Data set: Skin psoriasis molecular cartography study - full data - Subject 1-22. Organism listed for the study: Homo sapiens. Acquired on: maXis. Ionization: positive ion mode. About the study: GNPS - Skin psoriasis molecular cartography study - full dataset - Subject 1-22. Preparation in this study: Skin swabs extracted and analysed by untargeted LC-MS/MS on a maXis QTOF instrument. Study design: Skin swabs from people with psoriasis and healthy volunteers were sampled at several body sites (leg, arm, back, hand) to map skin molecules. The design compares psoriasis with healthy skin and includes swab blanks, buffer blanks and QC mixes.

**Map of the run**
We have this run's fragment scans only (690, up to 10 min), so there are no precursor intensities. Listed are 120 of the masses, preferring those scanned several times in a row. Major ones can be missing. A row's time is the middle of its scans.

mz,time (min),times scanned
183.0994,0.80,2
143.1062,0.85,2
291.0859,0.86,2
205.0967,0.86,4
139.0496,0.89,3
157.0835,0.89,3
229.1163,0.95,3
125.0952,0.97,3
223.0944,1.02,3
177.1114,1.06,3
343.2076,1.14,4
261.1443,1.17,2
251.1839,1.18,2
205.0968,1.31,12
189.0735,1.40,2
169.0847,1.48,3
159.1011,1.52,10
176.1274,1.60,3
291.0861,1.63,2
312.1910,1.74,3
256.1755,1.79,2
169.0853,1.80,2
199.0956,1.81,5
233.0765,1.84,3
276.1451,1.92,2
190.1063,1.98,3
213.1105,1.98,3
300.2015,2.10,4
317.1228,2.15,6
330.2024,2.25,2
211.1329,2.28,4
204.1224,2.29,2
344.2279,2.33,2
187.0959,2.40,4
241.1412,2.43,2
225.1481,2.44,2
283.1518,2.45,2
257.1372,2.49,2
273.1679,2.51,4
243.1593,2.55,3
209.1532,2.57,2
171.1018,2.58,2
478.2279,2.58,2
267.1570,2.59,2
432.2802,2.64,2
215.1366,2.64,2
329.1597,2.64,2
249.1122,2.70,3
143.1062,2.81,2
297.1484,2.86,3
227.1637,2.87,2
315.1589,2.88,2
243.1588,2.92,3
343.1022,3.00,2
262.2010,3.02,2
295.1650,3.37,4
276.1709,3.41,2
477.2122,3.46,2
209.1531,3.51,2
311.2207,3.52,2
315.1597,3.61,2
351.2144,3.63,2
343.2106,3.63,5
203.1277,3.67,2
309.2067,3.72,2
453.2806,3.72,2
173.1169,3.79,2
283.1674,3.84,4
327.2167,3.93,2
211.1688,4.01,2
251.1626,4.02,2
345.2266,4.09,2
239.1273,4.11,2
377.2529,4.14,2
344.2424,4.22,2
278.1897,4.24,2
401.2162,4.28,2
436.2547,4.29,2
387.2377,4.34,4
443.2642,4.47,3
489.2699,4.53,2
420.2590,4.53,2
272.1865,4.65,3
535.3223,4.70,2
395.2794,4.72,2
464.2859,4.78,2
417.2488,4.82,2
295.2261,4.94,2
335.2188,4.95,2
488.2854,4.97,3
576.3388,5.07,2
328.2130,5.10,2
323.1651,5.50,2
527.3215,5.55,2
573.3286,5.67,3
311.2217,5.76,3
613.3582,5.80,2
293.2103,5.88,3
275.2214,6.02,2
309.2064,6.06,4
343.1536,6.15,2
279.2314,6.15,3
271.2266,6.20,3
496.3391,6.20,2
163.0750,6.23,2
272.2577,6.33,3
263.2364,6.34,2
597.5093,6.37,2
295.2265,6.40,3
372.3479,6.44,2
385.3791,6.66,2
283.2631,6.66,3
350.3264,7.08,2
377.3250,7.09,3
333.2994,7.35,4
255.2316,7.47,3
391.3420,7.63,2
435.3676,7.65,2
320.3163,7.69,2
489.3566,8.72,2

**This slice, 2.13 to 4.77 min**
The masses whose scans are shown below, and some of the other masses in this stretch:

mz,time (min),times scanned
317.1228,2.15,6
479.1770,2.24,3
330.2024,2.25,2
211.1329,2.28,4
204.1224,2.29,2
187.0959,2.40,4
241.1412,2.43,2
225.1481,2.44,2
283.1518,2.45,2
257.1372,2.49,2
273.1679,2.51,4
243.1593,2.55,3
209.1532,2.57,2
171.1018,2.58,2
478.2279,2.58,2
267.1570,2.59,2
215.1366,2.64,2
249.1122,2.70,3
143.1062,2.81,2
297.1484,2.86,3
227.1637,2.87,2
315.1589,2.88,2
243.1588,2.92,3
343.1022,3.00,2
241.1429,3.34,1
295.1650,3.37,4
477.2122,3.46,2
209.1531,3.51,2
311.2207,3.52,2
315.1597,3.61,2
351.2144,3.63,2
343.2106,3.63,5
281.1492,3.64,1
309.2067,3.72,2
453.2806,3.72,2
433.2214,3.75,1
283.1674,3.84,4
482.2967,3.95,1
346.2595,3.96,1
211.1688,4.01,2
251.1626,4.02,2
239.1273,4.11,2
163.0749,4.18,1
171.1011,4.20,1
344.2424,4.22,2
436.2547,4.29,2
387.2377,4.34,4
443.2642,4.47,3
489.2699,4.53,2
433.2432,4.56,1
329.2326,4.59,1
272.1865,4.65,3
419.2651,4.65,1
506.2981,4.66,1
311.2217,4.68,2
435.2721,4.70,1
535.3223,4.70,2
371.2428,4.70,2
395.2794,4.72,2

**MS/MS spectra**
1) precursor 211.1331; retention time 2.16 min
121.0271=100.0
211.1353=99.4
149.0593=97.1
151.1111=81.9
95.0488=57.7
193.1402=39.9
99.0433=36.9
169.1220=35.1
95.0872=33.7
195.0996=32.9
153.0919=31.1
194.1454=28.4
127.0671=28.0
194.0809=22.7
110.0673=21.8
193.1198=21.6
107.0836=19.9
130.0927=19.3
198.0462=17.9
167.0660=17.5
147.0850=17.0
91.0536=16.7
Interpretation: Tentative formulas, best first: C12H19O3+, score 0.64. Assuming C12H19O3+: assigned ions: 169.1220 C10H17O2+, 153.0919 C9H13O2+, 151.1111 C10H15O+, 149.0593 C9H9O2+, 99.0433 C5H7O2+, 95.0488 C6H7O+, 91.0536 C7H7+. Losses from the precursor: C2H2O to 169.1220, C2H4O2 to 151.1111.

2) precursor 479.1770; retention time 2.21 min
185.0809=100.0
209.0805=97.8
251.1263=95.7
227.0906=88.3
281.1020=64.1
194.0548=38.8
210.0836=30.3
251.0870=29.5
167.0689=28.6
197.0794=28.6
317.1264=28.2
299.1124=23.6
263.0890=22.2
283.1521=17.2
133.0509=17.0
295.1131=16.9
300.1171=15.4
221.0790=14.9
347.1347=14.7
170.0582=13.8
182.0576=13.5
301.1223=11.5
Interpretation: [M+H]+ of C20H30O13; probably Kelampayoside A, COc1cc(OC2OC(COC3OCC(O)(CO)C3O)C(O)C(O)C2O)cc(OC)c1OC or a near isomer. Estimated probability 0.86. Likely class: Organooxygen compounds.
Chance of each structure for C20H30O13 [M+H]+: Kelampayoside A, COc1cc(OC2OC(COC3OCC(O)(CO)C3O)C(O)C(O)C2O)cc(OC)c1OC, p=24%; COc1cc(OC2OC(COC3OCC(O)C(O)C3O)C(O)C(O)C2O)cc(OC)c1OC, p=3%; other, p=73%
Assigned peaks: 167.0689 C9H11O3+; 170.0582 C8H10O4+•; 182.0576 C9H10O4+•; 185.0809 C9H13O4+; 197.0794 C10H13O4+; 209.0805 C11H13O4+; 221.0790 C12H13O4+; 227.0906 C11H15O5+; 251.1263 C14H19O4+; 281.1020 C14H17O6+; 283.1521 C15H23O5+; 299.1124 C14H19O7+; 347.1347 C15H23O9+

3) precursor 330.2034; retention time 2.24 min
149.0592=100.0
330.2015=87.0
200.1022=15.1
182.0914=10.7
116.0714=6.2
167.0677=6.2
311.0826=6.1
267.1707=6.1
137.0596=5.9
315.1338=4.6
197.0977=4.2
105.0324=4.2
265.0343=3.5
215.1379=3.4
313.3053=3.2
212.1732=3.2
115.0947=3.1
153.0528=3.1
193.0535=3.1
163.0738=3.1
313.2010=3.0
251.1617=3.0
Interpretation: Best ion formula, uncertain: C18H29NNaO3+. Estimated probability 0.69.
Assigned peaks: 105.0324 C7H5O+; 116.0714 C5H10NO2+; 137.0596 C8H9O2+; 149.0592 C9H9O2+; 167.0677 C7H12NaO3+; 267.1707 C17H24NaO+ (loss of CH5NO2); 330.2015 precursor

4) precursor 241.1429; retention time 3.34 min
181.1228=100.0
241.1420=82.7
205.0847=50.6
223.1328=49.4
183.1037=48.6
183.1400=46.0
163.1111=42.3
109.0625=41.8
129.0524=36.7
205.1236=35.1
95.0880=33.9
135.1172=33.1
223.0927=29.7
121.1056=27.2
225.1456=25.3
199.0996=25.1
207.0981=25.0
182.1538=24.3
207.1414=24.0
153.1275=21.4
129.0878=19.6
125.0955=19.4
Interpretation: Ion formula C13H21O4+; adduct and structure open. Much of the strong signal is not assigned to this ion.

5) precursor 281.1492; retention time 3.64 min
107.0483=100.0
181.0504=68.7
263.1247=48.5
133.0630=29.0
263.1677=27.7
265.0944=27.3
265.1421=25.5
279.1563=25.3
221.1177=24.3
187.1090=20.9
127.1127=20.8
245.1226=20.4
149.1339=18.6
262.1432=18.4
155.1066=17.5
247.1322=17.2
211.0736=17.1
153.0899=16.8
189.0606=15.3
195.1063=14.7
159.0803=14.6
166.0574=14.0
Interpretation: Best ion formula, uncertain: C12H22N2NaO4+. The call may need more than this one scan.

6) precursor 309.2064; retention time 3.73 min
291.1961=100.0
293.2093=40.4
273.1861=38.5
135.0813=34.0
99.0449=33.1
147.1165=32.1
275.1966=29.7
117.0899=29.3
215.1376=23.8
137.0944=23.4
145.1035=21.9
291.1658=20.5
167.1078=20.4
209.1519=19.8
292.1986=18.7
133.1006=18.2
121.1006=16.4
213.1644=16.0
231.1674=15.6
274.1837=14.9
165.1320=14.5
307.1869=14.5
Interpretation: Ion formula C18H29O4+; adduct and structure open. Estimated probability 0.98.
Assigned peaks: 99.0449 C5H7O2+; 117.0899 C6H13O2+; 121.1006 C9H13+; 133.1006 C10H13+; 135.0813 C9H11O+; 147.1165 C11H15+; 167.1078 C10H15O2+; 209.1519 C13H21O2+; 213.1644 C16H21+; 273.1861 C18H25O2+ (loss of 2 H2O); 291.1961 C18H27O3+ (loss of H2O)

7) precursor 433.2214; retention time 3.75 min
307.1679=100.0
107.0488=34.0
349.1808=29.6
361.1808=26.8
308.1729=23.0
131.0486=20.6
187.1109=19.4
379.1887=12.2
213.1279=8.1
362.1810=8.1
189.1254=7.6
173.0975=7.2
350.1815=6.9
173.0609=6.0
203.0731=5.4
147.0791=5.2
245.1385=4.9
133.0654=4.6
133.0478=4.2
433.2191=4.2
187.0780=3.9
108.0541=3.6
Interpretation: Ion C24H33O7+, likely [M+H]+ of C24H32O7; structure open. Estimated probability 0.99.
Assigned peaks: 107.0488 C7H7O+; 131.0486 C9H7O+; 133.0654 C9H9O+; 173.0609 C11H9O2+; 187.1109 C13H15O+; 213.1279 C15H17O+; 245.1385 C12H21O5+; 307.1679 C21H23O2+; 349.1808 C23H25O3+; 361.1808 C24H25O3+; 379.1887 C24H27O4+ (loss of 3 H2O); 433.2191 precursor

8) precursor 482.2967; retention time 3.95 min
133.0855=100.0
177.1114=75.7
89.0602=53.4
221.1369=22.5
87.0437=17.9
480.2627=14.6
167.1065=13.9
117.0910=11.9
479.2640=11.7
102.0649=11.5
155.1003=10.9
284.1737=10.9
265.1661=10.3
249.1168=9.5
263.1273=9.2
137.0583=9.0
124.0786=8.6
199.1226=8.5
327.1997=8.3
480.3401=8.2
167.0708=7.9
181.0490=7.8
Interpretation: Small ions: 89.0602 C4H9O2+, 87.0437 C4H7O2+.

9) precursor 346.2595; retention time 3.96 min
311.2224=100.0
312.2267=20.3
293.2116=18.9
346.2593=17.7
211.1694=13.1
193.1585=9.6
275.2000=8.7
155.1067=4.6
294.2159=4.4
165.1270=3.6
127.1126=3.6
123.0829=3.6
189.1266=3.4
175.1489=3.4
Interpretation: Ion C18H36NO5+, likely [M+NH4]+ of C18H32O5; structure open. Estimated probability 0.98.
Assigned peaks: 155.1067 C9H15O2+; 211.1694 C13H23O2+; 275.2000 C18H27O2+; 293.2116 C18H29O3+ (loss of 2 H2O + NH3); 311.2224 C18H31O4+ (loss of H2O + NH3); 346.2593 precursor

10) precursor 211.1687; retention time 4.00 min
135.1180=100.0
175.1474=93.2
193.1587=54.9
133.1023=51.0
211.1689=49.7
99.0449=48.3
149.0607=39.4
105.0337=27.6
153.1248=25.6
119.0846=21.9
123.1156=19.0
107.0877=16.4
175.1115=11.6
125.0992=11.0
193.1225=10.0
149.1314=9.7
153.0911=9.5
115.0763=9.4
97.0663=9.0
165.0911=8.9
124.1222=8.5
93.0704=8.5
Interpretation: Ion formula C13H23O2+; adduct and structure open. Estimated probability 0.99.
Assigned peaks: 93.0704 C7H9+; 99.0449 C5H7O2+; 115.0763 C6H11O2+ (loss of C7H12); 123.1156 C9H15+ (loss of C4H8O2); 133.1023 C10H13+; 135.1180 C10H15+ (loss of C3H8O2); 149.1314 C11H17+ (loss of C2H6O2); 153.0911 C9H13O2+ (loss of C4H10); 175.1474 C13H19+ (loss of 2 H2O); 193.1587 C13H21O+ (loss of H2O); 211.1689 precursor

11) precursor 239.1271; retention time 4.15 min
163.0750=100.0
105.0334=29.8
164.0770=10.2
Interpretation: Ion C13H19O4+, likely [M+H]+ of C13H18O4; structure open. Estimated probability 1.00. Likely class: Benzene and substituted derivatives.
Assigned peaks: 105.0334 C7H5O+; 163.0750 C10H11O2+ (loss of C3H8O2)

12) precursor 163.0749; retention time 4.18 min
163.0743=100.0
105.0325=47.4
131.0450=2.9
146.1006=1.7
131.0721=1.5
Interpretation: Ion formula C10H11O2+; adduct and structure open. May be an in-source fragment. Estimated probability 0.95.
Assigned peaks: 105.0325 C7H5O+ (loss of C3H6O); 163.0743 precursor

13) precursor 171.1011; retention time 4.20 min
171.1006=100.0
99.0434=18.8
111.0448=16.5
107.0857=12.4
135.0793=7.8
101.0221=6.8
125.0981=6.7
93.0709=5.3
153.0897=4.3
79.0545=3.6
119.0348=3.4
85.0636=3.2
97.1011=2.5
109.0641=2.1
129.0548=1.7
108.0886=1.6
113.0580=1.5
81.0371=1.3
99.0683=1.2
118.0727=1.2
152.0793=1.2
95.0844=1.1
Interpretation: Ion formula C9H15O3+; adduct and structure open. May be an in-source fragment. Estimated probability 1.00.
Assigned peaks: 79.0545 C6H7+ (loss of C3H8O3); 85.0636 C5H9O+ (loss of C4H6O2); 93.0709 C7H9+ (loss of C2H6O3); 95.0844 C7H11+ (loss of C2H4O3); 97.1011 C7H13+ (loss of C2H2O3); 99.0434 C5H7O2+ (loss of C4H8O); 101.0221 C4H5O3+ (loss of C5H10); 107.0857 C8H11+ (loss of CH2O2 + H2O); 109.0641 C7H9O+ (loss of C2H6O2); 111.0448 C6H7O2+ (loss of C3H8O); 129.0548 C6H9O3+ (loss of C3H6); 135.0793 C9H11O+ (loss of 2 H2O); 171.1006 precursor

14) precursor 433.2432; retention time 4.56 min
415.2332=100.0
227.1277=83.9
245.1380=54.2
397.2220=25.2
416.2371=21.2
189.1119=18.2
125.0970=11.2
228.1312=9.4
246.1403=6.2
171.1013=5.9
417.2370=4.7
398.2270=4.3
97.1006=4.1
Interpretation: Best ion formula, uncertain: C21H37O9+.
Assigned peaks: 97.1006 C7H13+; 125.0970 C8H13O+; 171.1013 C9H15O3+; 189.1119 C9H17O4+; 227.1277 C12H19O4+; 245.1380 C12H21O5+; 397.2220 C21H33O7+ (loss of 2 H2O); 415.2332 C21H35O8+ (loss of H2O)

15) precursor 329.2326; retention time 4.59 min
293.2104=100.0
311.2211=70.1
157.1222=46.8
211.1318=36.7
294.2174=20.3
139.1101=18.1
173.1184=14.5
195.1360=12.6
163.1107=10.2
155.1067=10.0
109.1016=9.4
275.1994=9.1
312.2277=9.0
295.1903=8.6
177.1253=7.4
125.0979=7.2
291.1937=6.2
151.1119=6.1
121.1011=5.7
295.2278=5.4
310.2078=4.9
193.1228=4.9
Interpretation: Ion C18H33O5+, likely [M+H]+ of C18H32O5; structure open. Estimated probability 0.83.
Assigned peaks: 109.1016 C8H13+; 121.1011 C9H13+; 151.1119 C10H15O+; 155.1067 C9H15O2+; 157.1222 C9H17O2+; 163.1107 C11H15O+; 173.1184 C9H17O3+; 211.1318 C12H19O3+; 275.1994 C18H27O2+ (loss of 3 H2O); 293.2104 C18H29O3+ (loss of 2 H2O); 294.2174 C18H30O3+•; 295.1903 C17H27O4+; 311.2211 C18H31O4+ (loss of H2O)

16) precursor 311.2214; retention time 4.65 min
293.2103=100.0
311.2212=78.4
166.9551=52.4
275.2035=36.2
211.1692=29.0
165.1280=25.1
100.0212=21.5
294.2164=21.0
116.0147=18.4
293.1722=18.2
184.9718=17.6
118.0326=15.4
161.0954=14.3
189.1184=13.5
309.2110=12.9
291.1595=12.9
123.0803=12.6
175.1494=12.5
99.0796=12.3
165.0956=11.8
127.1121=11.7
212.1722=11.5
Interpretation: Ion C18H31O4+, likely [M+H]+ of C18H30O4; structure open.

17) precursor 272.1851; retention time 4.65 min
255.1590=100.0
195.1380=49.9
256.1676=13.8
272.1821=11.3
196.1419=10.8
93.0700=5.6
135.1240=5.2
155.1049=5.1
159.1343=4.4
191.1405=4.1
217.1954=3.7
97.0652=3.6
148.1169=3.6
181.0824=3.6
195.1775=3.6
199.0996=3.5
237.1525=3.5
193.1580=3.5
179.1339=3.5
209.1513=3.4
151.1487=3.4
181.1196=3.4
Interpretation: Ion C14H26NO4+, likely [M+NH4]+ of C14H22O4; structure open. Estimated probability 0.92.
Assigned peaks: 93.0700 C7H9+; 195.1380 C12H19O2+ (loss of C2H7NO2); 255.1590 C14H23O4+ (loss of NH3)

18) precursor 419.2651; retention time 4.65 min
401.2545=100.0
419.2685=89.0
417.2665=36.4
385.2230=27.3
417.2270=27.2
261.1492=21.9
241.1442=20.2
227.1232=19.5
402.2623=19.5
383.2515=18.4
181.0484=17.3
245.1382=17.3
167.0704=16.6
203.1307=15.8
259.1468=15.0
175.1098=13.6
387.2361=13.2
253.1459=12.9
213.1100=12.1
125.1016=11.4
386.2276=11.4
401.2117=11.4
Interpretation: Best ion formula, uncertain: C22H35N4O4+. Estimated probability 0.60.
Assigned peaks: 167.0704 C9H11O3+; 175.1098 C10H13N3+•; 203.1307 C13H17NO+•; 213.1100 C9H15N3O3+•; 245.1382 C13H17N4O+; 253.1459 C17H19NO+•; 259.1468 C20H19+; 261.1492 C16H21O3+; 385.2230 C21H29N4O3+; 387.2361 C21H31N4O3+ (loss of CH4O); 401.2545 C22H33N4O3+ (loss of H2O); 402.2623 C22H34N4O3+•; 419.2685 precursor

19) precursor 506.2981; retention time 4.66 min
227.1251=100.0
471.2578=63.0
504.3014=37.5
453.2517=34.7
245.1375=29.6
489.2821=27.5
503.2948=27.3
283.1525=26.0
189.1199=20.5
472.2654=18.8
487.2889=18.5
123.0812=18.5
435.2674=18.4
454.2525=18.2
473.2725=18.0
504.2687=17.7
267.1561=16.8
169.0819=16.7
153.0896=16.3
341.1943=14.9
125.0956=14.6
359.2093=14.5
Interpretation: Small ions: 123.0812 C8H11O+.

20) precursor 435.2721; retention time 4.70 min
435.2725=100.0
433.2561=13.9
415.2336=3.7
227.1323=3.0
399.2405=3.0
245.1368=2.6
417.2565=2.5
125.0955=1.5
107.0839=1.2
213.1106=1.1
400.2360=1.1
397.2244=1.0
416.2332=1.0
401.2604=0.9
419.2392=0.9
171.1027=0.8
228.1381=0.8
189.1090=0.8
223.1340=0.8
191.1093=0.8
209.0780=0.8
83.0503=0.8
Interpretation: Small ions: 83.0503 C5H7O+.

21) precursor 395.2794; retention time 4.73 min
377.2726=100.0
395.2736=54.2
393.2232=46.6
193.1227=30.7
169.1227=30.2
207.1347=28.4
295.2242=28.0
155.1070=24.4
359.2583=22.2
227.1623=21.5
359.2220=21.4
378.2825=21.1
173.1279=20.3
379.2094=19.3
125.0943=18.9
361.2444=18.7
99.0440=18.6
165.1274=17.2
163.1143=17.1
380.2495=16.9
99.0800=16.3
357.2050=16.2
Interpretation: Losses from the precursor: 2 H2O to 359.2583.

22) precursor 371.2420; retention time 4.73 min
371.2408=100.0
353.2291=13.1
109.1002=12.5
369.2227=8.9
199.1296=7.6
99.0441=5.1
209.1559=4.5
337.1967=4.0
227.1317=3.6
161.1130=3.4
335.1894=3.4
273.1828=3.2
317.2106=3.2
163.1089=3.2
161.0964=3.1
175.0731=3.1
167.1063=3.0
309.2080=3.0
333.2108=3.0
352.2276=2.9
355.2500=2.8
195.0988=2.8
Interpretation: Best ion formula, uncertain: C20H35O6+.

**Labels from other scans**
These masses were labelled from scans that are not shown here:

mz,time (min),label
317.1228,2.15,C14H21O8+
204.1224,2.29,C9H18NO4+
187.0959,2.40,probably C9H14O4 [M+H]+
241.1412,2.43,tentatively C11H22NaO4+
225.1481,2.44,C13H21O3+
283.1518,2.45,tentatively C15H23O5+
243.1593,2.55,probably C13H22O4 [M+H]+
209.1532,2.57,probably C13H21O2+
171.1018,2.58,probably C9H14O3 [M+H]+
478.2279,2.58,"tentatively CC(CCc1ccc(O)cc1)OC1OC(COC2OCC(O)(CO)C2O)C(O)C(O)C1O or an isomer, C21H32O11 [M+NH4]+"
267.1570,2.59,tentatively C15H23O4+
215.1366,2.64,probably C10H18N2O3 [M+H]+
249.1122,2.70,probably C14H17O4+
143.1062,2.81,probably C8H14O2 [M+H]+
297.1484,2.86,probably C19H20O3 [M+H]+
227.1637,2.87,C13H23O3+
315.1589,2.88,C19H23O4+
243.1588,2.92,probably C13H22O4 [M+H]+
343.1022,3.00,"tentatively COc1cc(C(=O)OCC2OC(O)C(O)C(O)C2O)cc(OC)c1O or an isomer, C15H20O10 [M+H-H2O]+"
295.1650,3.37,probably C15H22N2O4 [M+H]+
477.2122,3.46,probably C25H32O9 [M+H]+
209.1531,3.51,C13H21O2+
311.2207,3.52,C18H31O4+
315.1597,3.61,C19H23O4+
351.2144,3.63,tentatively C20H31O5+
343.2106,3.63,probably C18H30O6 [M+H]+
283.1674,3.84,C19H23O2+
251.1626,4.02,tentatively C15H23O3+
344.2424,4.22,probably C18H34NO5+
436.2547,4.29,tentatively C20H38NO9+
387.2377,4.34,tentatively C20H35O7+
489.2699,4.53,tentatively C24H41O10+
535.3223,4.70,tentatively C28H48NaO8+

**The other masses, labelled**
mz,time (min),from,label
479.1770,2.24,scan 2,"likely Kelampayoside A or an isomer, C20H30O13 [M+H]+"
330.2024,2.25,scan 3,tentatively C18H29NNaO3+
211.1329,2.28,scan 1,unknown
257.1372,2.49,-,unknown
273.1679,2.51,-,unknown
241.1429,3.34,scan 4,probably C13H21O4+ (the spectrum may be mixed)
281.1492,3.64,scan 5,tentatively C12H22N2NaO4+
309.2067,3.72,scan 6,C18H29O4+
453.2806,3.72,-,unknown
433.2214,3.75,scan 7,probably C24H32O7 [M+H]+
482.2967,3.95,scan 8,unknown
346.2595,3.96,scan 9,probably C18H32O5 [M+NH4]+
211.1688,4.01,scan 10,C13H23O2+
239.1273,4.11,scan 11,probably C13H18O4 [M+H]+
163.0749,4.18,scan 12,C10H11O2+
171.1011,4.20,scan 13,C9H15O3+
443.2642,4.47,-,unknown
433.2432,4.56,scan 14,tentatively C21H37O9+
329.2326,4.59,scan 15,probably C18H32O5 [M+H]+
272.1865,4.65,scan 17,probably C14H22O4 [M+NH4]+
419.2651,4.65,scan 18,tentatively C22H35N4O4+
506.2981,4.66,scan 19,unknown
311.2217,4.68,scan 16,probably C18H30O4 [M+H]+
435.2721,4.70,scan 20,unknown
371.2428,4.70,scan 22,tentatively C20H35O6+
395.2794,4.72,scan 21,unknown